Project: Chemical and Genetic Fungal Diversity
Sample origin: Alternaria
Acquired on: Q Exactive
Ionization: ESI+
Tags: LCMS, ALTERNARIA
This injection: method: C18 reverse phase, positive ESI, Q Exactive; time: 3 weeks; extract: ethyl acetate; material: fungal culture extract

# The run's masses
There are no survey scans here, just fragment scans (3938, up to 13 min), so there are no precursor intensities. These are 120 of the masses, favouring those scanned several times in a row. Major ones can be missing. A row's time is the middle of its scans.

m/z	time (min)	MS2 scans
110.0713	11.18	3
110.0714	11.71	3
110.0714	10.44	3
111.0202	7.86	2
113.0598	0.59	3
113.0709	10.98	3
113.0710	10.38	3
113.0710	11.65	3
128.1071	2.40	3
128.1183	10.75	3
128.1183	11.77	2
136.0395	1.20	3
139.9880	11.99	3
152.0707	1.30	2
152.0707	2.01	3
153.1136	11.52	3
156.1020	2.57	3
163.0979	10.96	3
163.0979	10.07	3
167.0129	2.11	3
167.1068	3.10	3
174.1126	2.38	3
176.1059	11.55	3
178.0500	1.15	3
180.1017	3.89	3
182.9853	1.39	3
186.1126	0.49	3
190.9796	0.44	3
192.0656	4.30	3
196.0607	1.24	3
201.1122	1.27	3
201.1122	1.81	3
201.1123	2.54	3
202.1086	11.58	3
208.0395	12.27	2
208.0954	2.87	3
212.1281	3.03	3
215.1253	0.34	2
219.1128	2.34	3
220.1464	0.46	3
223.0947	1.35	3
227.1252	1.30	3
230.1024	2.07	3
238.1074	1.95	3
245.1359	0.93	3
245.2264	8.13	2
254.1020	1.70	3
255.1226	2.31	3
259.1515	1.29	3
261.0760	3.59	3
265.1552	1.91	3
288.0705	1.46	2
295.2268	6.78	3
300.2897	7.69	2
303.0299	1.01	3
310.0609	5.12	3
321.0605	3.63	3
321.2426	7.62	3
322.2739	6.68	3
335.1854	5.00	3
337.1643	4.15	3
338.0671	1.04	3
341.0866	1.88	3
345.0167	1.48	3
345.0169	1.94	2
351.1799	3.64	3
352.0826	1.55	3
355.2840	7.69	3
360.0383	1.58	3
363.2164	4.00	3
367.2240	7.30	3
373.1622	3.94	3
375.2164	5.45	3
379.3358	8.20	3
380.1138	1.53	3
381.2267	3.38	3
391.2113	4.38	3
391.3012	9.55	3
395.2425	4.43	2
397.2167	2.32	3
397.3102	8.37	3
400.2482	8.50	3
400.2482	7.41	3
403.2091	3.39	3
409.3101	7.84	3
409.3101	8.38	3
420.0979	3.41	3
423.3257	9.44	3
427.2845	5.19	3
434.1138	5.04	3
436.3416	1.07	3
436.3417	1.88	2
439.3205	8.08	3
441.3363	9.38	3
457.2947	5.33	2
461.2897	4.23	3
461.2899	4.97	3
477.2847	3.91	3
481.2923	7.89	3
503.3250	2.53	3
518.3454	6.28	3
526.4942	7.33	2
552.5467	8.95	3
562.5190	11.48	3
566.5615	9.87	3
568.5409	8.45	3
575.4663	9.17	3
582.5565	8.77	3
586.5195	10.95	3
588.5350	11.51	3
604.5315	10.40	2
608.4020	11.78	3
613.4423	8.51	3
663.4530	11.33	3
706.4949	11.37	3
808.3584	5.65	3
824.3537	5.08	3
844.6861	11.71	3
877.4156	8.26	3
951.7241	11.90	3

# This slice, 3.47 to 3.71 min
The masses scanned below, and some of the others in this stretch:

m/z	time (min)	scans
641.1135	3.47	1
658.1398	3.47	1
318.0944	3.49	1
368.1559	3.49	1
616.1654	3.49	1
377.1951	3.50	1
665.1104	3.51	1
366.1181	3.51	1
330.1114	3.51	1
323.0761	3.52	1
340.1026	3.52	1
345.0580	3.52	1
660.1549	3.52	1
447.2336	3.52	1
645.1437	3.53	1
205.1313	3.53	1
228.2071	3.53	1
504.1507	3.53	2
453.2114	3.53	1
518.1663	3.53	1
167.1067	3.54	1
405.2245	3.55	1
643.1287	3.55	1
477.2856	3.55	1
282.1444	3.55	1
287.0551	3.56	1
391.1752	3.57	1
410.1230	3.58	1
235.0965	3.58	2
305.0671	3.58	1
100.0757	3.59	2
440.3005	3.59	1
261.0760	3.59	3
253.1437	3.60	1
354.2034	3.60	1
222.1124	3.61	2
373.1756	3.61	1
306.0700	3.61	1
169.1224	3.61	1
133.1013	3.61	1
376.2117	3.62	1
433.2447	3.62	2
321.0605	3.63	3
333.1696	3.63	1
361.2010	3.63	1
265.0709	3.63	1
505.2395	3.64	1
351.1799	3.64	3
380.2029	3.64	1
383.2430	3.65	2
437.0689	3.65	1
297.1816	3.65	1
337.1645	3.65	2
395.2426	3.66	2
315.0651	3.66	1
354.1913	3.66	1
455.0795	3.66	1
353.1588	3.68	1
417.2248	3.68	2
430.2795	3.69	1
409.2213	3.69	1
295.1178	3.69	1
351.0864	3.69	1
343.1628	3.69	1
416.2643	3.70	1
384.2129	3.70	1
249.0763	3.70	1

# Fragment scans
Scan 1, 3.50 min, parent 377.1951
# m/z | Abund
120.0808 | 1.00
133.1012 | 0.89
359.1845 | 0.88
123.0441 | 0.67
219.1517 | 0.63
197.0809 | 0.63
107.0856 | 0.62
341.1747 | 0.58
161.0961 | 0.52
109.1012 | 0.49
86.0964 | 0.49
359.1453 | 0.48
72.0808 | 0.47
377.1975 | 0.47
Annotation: Losses from the precursor: H2O to 359.1845, 2 H2O to 341.1747. Small ions: 133.1012 C10H13+, 123.0441 C7H7O2+, 120.0808 C8H10N+, 109.1012 C8H13+, 107.0856 C8H11+, 86.0964 C5H12N+, 72.0808 C4H10N+. Often a marker: 120.0808 (phenylalanine immonium), 86.0964 (leucine or isoleucine immonium); isomers are possible. Ranked ion formulas (unconfirmed): C16H30ClN4O4+, score 0.19.

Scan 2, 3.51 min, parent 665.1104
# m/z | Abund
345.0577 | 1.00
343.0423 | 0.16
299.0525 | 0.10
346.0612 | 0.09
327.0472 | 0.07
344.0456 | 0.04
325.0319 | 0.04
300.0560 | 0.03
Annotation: C30H26NaO16+; most likely C30H26O16 as [M+Na]+. No structure assigned. Confidence 0.71.
Peak assignments:
  m/z 299.0525 C14H12NaO6+
  m/z 327.0472 C15H12NaO7+
  m/z 343.0423 C15H12NaO8+
  m/z 345.0577 C15H14NaO8+

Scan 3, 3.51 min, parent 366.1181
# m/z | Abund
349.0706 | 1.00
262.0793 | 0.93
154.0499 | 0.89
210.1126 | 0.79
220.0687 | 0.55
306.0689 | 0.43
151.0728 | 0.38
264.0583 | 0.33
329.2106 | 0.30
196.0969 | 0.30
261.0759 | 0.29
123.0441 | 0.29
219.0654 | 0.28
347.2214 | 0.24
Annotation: Best ion formula, uncertain: C17H20NO8+. A better scan would help confirm this. Some main peaks are unassigned, so the spectrum may be mixed.

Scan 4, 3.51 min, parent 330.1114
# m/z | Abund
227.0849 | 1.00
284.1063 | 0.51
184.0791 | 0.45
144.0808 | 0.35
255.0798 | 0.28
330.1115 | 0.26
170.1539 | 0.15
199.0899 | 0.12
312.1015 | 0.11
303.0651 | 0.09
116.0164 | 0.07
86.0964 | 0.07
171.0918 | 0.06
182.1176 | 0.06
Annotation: Best ion formula, uncertain: C13H20N3O5S+. Confidence 0.51.
Peak assignments:
  m/z 86.0964 C5H12N+
  m/z 116.0164 C4H6NOS+
  m/z 144.0808 C10H10N+
  m/z 170.1539 C10H20NO+
  m/z 171.0918 C11H11N2+
  m/z 182.1176 C10H16NO2+
  m/z 184.0791 C9H14NOS+
  m/z 199.0899 C9H15N2OS+
  m/z 227.0849 C10H15N2O2S+
  m/z 255.0798 C11H15N2O3S+
  m/z 284.1063 C12H18N3O3S+
  m/z 312.1015 C13H18N3O4S+
  m/z 330.1115 C13H20N3O5S+ (precursor)

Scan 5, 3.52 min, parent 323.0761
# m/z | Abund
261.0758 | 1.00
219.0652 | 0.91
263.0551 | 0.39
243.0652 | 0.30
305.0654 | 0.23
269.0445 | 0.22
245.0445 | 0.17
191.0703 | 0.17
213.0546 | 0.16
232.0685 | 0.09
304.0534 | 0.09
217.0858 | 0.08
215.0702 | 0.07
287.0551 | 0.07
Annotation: Composition C15H15O8+; not identified further. Confidence 1.00.
Peak assignments:
  m/z 191.0703 C11H11O3+
  m/z 213.0546 C13H9O3+
  m/z 215.0702 C13H11O3+
  m/z 217.0858 C13H13O3+
  m/z 219.0652 C12H11O4+
  m/z 243.0652 C14H11O4+
  m/z 245.0445 C13H9O5+
  m/z 261.0758 C14H13O5+
  m/z 263.0551 C13H11O6+
  m/z 269.0445 C15H9O5+
  m/z 287.0551 C15H11O6+
  m/z 305.0654 C15H13O7+

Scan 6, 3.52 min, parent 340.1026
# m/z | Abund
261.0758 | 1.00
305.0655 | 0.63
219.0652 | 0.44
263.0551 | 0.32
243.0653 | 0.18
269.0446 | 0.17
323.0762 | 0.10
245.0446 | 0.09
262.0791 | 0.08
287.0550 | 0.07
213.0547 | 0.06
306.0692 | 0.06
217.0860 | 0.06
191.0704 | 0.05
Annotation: Composition C15H18NO8+; not identified further. Confidence 1.00.
Peak assignments:
  m/z 191.0704 C11H11O3+
  m/z 213.0547 C13H9O3+
  m/z 217.0860 C13H13O3+
  m/z 219.0652 C12H11O4+
  m/z 243.0653 C14H11O4+
  m/z 245.0446 C13H9O5+
  m/z 261.0758 C14H13O5+
  m/z 263.0551 C13H11O6+
  m/z 269.0446 C15H9O5+
  m/z 287.0550 C15H11O6+
  m/z 305.0655 C15H13O7+
  m/z 323.0762 C15H15O8+

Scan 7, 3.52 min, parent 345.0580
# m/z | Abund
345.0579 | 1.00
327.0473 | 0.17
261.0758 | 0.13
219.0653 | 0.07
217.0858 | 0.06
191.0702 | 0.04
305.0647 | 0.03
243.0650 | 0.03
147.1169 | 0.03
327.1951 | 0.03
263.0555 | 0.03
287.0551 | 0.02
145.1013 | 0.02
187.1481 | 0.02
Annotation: Best ion formula, uncertain: C15H14NaO8+. Confidence 0.81.
Peak assignments:
  m/z 145.1013 C11H13+
  m/z 191.0702 C11H11O3+
  m/z 217.0858 C13H13O3+
  m/z 219.0653 C12H11O4+
  m/z 243.0650 C14H11O4+
  m/z 261.0758 C14H13O5+
  m/z 263.0555 C13H11O6+
  m/z 287.0551 C15H11O6+
  m/z 305.0647 C15H13O7+
  m/z 327.0473 C15H12NaO7+
  m/z 345.0579 C15H14NaO8+ (precursor)

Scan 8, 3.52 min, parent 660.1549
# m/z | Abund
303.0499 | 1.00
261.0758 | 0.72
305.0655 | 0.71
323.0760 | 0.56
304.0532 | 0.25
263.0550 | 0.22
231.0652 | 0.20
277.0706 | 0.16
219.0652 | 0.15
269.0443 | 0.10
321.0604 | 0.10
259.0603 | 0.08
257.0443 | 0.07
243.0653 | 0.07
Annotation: Comes out with scan 2, and together they fit one molecule, C30H26O16, as [M+Na]+ there and [M+NH4]+ here. That would make the ion C30H30NO16+.
Peak assignments:
  m/z 219.0652 C12H11O4+
  m/z 231.0652 C13H11O4+
  m/z 243.0653 C14H11O4+
  m/z 257.0443 C14H9O5+
  m/z 259.0603 C14H11O5+
  m/z 261.0758 C14H13O5+
  m/z 263.0550 C13H11O6+
  m/z 269.0443 C15H9O5+
  m/z 277.0706 C14H13O6+
  m/z 303.0499 C15H11O7+
  m/z 305.0655 C15H13O7+
  m/z 321.0604 C15H13O8+
  m/z 323.0760 C15H15O8+

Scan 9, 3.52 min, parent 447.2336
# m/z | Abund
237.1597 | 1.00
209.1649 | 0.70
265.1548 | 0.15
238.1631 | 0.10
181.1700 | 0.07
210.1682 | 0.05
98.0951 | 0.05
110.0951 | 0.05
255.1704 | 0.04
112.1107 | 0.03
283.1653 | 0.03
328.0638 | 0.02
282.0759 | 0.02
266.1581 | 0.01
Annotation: Ranked ion formulas (unconfirmed): C20H35N2O9+, score 0.35.

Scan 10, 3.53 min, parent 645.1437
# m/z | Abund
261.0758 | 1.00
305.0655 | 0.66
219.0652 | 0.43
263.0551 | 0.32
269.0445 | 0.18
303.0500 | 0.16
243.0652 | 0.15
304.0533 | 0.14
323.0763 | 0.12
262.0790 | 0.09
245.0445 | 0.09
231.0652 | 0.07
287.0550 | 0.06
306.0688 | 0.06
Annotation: Composition C30H29O16+; not identified further. Confidence 0.94.
Peak assignments:
  m/z 219.0652 C12H11O4+
  m/z 231.0652 C13H11O4+
  m/z 243.0652 C14H11O4+
  m/z 245.0445 C13H9O5+
  m/z 261.0758 C14H13O5+
  m/z 263.0551 C13H11O6+
  m/z 269.0445 C15H9O5+
  m/z 287.0550 C15H11O6+
  m/z 303.0500 C15H11O7+
  m/z 305.0655 C15H13O7+
  m/z 323.0763 C15H15O8+

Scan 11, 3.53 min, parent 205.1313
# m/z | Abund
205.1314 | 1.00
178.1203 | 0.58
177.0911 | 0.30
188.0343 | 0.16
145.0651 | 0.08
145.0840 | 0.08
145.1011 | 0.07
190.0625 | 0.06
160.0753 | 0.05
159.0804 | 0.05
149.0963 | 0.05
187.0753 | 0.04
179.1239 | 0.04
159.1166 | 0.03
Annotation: Best ion formula, uncertain: C10H18N2NaO+. A better scan would help confirm this.

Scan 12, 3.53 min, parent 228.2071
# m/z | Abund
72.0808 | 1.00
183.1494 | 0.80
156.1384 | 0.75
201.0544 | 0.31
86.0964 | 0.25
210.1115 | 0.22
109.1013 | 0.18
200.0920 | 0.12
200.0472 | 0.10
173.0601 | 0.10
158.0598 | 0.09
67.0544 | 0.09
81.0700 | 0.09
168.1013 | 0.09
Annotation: Composition C12H26N3O+; not identified further. A better scan would help confirm this. Confidence 0.94.
Peak assignments:
  m/z 67.0544 C5H7+
  m/z 72.0808 C4H10N+
  m/z 81.0700 C6H9+
  m/z 86.0964 C5H12N+
  m/z 109.1013 C8H13+
  m/z 156.1384 C9H18NO+
  m/z 183.1494 C10H19N2O+

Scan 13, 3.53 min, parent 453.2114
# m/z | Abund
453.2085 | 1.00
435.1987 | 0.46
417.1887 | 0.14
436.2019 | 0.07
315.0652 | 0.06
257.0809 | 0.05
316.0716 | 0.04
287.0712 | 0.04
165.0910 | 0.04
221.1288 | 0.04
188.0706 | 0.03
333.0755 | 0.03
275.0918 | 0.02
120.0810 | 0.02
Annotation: Best ion formula, uncertain: C21H34NaO9+. A better scan would help confirm this. Confidence 0.64.
Peak assignments:
  m/z 165.0910 C10H13O2+
  m/z 435.1987 C21H32NaO8+
  m/z 453.2085 C21H34NaO9+ (precursor)

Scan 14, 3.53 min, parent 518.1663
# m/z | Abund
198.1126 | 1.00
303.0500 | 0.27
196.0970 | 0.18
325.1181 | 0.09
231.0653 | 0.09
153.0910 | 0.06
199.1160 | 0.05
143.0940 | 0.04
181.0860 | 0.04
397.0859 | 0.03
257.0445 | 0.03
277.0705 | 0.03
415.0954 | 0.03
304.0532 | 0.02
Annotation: Best ion formula, uncertain: C25H28NO11+. This ion alone may not settle the call. Confidence 0.58.
Peak assignments:
  m/z 153.0910 C9H13O2+
  m/z 181.0860 C10H13O3+
  m/z 196.0970 C10H14NO3+
  m/z 198.1126 C10H16NO3+
  m/z 231.0653 C13H11O4+
  m/z 303.0500 C15H11O7+

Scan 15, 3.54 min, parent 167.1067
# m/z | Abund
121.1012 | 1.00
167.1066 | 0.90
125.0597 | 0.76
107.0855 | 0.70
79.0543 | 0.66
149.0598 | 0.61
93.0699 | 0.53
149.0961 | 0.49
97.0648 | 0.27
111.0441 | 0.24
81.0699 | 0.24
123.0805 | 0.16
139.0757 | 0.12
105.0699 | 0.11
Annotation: C10H15O2+; most likely C10H14O2 as [M+H]+. No structure assigned. Confidence 0.78.
Peak assignments:
  m/z 79.0543 C6H7+
  m/z 81.0699 C6H9+
  m/z 93.0699 C7H9+
  m/z 97.0648 C6H9O+
  m/z 105.0699 C8H9+
  m/z 107.0855 C8H11+
  m/z 111.0441 C6H7O2+
  m/z 123.0805 C8H11O+
  m/z 125.0597 C7H9O2+
  m/z 139.0757 C8H11O2+
  m/z 149.0961 C10H13O+
  m/z 167.1066 C10H15O2+ (precursor)

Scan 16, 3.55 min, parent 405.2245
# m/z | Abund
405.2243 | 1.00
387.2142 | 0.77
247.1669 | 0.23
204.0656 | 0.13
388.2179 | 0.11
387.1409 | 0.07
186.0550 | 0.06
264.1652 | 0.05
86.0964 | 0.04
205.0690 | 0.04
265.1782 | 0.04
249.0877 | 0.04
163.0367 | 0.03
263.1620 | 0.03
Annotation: C21H34NaO6+; most likely C21H34O6 as [M+Na]+. No structure assigned. Confidence 0.90.
Peak assignments:
  m/z 247.1669 C14H24NaO2+
  m/z 265.1782 C14H26NaO3+
  m/z 387.2142 C21H32NaO5+
  m/z 405.2243 C21H34NaO6+ (precursor)

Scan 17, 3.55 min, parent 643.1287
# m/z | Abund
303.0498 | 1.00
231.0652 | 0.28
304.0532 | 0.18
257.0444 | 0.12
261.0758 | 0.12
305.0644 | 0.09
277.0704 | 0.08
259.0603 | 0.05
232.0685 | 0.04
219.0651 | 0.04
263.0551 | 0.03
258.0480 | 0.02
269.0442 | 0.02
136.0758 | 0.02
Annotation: Appears at about the same time as scan 2, and together they fit one molecule, C30H26O16, as [M+Na]+ there and [M+H]+ here. That would make the ion C30H27O16+.
Peak assignments:
  m/z 219.0651 C12H11O4+
  m/z 231.0652 C13H11O4+
  m/z 257.0444 C14H9O5+
  m/z 259.0603 C14H11O5+
  m/z 261.0758 C14H13O5+
  m/z 277.0704 C14H13O6+
  m/z 303.0498 C15H11O7+

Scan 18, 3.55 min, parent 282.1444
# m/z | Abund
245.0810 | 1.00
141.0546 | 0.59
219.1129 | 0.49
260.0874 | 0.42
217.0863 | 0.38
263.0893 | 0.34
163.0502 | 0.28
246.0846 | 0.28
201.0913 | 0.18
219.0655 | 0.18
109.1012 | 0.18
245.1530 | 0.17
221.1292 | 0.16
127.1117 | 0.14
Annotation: Best ion formula, uncertain: C13H20N3O4+.

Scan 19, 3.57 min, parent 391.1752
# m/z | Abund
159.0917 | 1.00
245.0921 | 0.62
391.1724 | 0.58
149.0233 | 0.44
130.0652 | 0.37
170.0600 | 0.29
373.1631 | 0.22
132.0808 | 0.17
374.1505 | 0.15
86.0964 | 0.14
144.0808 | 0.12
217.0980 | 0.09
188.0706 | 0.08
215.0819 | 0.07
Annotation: [M+H]+, C22H22N4O3, NC(Cc1c[nH]c2ccccc12)C(=O)NC(Cc1c[nH]c2ccccc12)C(=O)O, H-trp-trp-oh [level 2].
Peak assignments:
  m/z 86.0964 C5H12N+
  m/z 130.0652 C9H8N+ indolylmethyl (quinolinium)
  m/z 132.0808 C9H10N+ (*Cc1c[nH]c2ccccc12)
  m/z 144.0808 C10H10N+
  m/z 149.0233 C8H5O3+
  m/z 159.0917 C10H11N2+ tryptophan immonium
  m/z 170.0600 C11H8NO+
  m/z 188.0706 C11H10NO2+ (*C(Cc1c[nH]c2ccccc12)C(=O)O)
  m/z 215.0819 C12H11N2O2+
  m/z 217.0980 C12H13N2O2+
  m/z 245.0921 C13H13N2O3+
  m/z 374.1505 C22H20N3O3+
  m/z 391.1724 C22H23N4O3+ (precursor)

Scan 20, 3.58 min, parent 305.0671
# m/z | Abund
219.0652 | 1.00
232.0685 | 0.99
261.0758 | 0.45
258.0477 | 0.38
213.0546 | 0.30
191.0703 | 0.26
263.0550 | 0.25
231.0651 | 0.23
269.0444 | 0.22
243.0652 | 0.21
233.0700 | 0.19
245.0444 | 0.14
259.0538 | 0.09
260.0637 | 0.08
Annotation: C15H13O7+; most likely C15H12O7 as [M+H]+. No structure assigned. Confidence 0.89.
Peak assignments:
  m/z 191.0703 C11H11O3+
  m/z 213.0546 C13H9O3+
  m/z 219.0652 C12H11O4+
  m/z 231.0651 C13H11O4+
  m/z 243.0652 C14H11O4+
  m/z 245.0444 C13H9O5+
  m/z 261.0758 C14H13O5+
  m/z 263.0550 C13H11O6+
  m/z 269.0444 C15H9O5+

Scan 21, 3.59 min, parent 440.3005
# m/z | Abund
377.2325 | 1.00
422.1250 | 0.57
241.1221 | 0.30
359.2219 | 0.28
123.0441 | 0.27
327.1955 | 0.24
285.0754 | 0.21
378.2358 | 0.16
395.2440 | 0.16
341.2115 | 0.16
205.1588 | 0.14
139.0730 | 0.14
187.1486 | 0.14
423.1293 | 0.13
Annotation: C24H42NO6+; most likely C24H38O6 as [M+NH4]+. No structure assigned. Confidence 0.94.
Peak assignments:
  m/z 123.0441 C7H7O2+
  m/z 187.1486 C14H19+
  m/z 205.1588 C14H21O+
  m/z 241.1221 C16H17O2+
  m/z 327.1955 C21H27O3+
  m/z 341.2115 C22H29O3+
  m/z 359.2219 C22H31O4+
  m/z 377.2325 C22H33O5+
  m/z 395.2440 C22H35O6+

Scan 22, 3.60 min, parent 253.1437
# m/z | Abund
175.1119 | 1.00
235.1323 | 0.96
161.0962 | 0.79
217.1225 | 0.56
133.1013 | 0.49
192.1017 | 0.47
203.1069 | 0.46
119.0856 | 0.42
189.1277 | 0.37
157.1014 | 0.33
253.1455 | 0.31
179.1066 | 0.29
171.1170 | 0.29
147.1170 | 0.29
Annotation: C14H21O4+; most likely C14H20O4 as [M+H]+. No structure assigned. Confidence 0.73.
Peak assignments:
  m/z 119.0856 C9H11+
  m/z 133.1013 C10H13+
  m/z 147.1170 C11H15+
  m/z 157.1014 C12H13+
  m/z 161.0962 C11H13O+
  m/z 171.1170 C13H15+
  m/z 175.1119 C12H15O+
  m/z 179.1066 C11H15O2+
  m/z 189.1277 C13H17O+
  m/z 203.1069 C13H15O2+
  m/z 217.1225 C14H17O2+
  m/z 235.1323 C14H19O3+
  m/z 253.1455 C14H21O4+ (precursor)

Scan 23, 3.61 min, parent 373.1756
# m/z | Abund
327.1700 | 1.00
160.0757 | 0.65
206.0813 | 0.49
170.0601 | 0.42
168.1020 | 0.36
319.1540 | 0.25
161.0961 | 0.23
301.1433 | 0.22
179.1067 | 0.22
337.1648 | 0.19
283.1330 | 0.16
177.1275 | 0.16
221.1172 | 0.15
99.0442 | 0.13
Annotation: C20H25N2O5+; most likely C20H24N2O5 as [M+H]+. No structure assigned. Confidence 0.81.
Peak assignments:
  m/z 99.0442 C5H7O2+
  m/z 160.0757 C10H10NO+
  m/z 161.0961 C11H13O+
  m/z 168.1020 C9H14NO2+
  m/z 170.0601 C11H8NO+
  m/z 177.1275 C12H17O+
  m/z 179.1067 C11H15O2+
  m/z 206.0813 C11H12NO3+
  m/z 221.1172 C13H17O3+
  m/z 283.1330 C18H19O3+
  m/z 301.1433 C18H21O4+
  m/z 319.1540 C18H23O5+
  m/z 327.1700 C19H23N2O3+

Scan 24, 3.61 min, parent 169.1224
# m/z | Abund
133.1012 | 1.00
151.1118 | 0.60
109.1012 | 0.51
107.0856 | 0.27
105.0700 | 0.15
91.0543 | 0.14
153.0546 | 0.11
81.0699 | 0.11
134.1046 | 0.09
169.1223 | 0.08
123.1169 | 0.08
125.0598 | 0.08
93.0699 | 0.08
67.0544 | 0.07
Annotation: Composition C10H17O2+; not identified further. Confidence 1.00.
Peak assignments:
  m/z 67.0544 C5H7+
  m/z 81.0699 C6H9+
  m/z 91.0543 C7H7+
  m/z 93.0699 C7H9+
  m/z 105.0700 C8H9+
  m/z 107.0856 C8H11+
  m/z 109.1012 C8H13+
  m/z 123.1169 C9H15+
  m/z 125.0598 C7H9O2+
  m/z 133.1012 C10H13+
  m/z 151.1118 C10H15O+
  m/z 169.1223 C10H17O2+ (precursor)

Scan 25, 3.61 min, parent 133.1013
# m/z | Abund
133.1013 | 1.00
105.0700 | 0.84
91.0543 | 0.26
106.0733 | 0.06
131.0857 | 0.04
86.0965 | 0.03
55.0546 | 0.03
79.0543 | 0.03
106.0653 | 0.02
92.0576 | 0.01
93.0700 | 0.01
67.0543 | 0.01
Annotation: Composition C10H13+; not identified further. Confidence 1.00.
Peak assignments:
  m/z 91.0543 C7H7+
  m/z 105.0700 C8H9+
  m/z 133.1013 C10H13+ (precursor)

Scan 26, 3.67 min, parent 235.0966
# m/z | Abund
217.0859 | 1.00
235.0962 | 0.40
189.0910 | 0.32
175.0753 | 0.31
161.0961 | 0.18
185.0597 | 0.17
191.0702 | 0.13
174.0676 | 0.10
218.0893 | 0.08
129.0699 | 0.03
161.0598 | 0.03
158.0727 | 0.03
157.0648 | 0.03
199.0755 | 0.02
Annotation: C13H15O4+; most likely C13H14O4 as [M+H]+. No structure assigned. Confidence 0.94.
Peak assignments:
  m/z 161.0961 C11H13O+
  m/z 174.0676 C11H10O2+•
  m/z 175.0753 C11H11O2+
  m/z 185.0597 C12H9O2+
  m/z 189.0910 C12H13O2+
  m/z 191.0702 C11H11O3+
  m/z 217.0859 C13H13O3+
  m/z 235.0962 C13H15O4+ (precursor)

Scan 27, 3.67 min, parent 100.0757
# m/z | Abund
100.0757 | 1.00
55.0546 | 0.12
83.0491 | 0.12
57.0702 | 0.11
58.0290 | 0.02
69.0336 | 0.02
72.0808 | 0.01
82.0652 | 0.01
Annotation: Composition C5H10NO+; not identified further. Confidence 1.00.
Peak assignments:
  m/z 55.0546 C4H7+
  m/z 57.0702 C4H9+
  m/z 58.0290 C2H4NO+
  m/z 69.0336 C4H5O+
  m/z 72.0808 C4H10N+
  m/z 82.0652 C5H8N+
  m/z 83.0491 C5H7O+
  m/z 100.0757 C5H10NO+ (precursor)

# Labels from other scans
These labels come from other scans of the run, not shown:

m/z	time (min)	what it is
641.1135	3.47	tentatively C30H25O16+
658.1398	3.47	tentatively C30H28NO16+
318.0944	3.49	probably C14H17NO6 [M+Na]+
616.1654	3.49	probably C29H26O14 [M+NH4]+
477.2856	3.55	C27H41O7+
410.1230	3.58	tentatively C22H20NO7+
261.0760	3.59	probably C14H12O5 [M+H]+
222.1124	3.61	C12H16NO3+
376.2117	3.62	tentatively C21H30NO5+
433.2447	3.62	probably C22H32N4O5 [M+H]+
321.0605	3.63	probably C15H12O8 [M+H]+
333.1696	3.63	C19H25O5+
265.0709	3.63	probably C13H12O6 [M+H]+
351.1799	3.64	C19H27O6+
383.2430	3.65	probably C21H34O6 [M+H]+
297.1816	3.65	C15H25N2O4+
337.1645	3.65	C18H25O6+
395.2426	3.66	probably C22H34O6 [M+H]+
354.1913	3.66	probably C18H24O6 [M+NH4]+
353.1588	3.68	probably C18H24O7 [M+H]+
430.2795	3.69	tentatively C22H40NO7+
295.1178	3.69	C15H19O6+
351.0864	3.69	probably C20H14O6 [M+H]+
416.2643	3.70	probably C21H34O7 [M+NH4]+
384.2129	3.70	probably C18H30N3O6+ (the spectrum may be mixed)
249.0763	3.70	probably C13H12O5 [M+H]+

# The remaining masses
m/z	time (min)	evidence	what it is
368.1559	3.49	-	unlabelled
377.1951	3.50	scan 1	unlabelled
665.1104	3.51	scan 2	probably C30H26O16 [M+Na]+
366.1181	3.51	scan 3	tentatively C17H20NO8+ (the spectrum may be mixed)
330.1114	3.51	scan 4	tentatively C13H20N3O5S+
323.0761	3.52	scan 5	C15H15O8+
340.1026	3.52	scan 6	C15H18NO8+
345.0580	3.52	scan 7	tentatively C15H14NaO8+
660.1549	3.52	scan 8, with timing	probably [M+NH4]+ of the molecule that gives 665.1104 (C30H26O16)
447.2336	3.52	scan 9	unlabelled
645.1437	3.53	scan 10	C30H29O16+
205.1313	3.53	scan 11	tentatively C10H18N2NaO+
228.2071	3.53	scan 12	probably C12H26N3O+
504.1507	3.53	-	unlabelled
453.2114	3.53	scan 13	tentatively C21H34NaO9+
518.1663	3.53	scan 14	tentatively C25H28NO11+
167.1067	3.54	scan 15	probably C10H14O2 [M+H]+
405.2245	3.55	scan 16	probably C21H34O6 [M+Na]+
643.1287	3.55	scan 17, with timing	probably [M+H]+ of the molecule that gives 665.1104 (C30H26O16)
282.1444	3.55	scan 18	tentatively C13H20N3O4+
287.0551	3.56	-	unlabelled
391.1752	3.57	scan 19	putatively H-trp-trp-oh, C22H22N4O3 [M+H]+
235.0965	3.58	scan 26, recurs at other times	probably C13H14O4 [M+H]+ (perhaps background, or a peak's tail)
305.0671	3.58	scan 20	probably C15H12O7 [M+H]+
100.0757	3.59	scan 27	C5H10NO+
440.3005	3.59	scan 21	probably C24H38O6 [M+NH4]+
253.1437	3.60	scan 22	probably C14H20O4 [M+H]+
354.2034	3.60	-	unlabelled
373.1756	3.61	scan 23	probably C20H24N2O5 [M+H]+
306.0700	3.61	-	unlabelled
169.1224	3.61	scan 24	C10H17O2+
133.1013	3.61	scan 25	C10H13+
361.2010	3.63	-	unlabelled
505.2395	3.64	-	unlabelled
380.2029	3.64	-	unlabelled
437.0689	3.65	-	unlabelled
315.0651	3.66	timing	probably [M+H-2H2O]+ of the molecule that gives 351.0864 (C20H14O6)
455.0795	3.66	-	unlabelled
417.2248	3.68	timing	probably [M+Na]+ of the molecule that gives 395.2426 (C22H34O6)
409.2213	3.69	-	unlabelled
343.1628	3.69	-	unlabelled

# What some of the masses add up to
- At 3.51 min, 3 masses probably come from one molecule, C30H26O16: 665.1104 [M+Na]+, 643.1287 [M+H]+ and 660.1549 [M+NH4]+.
- At 3.66 min, 2 masses probably come from one molecule, C22H34O6: 395.2426 [M+H]+ and 417.2248 [M+Na]+.
- At 3.69 min, 2 masses probably come from one molecule, C20H14O6: 351.0864 [M+H]+ and 315.0651 [M+H-2H2O]+.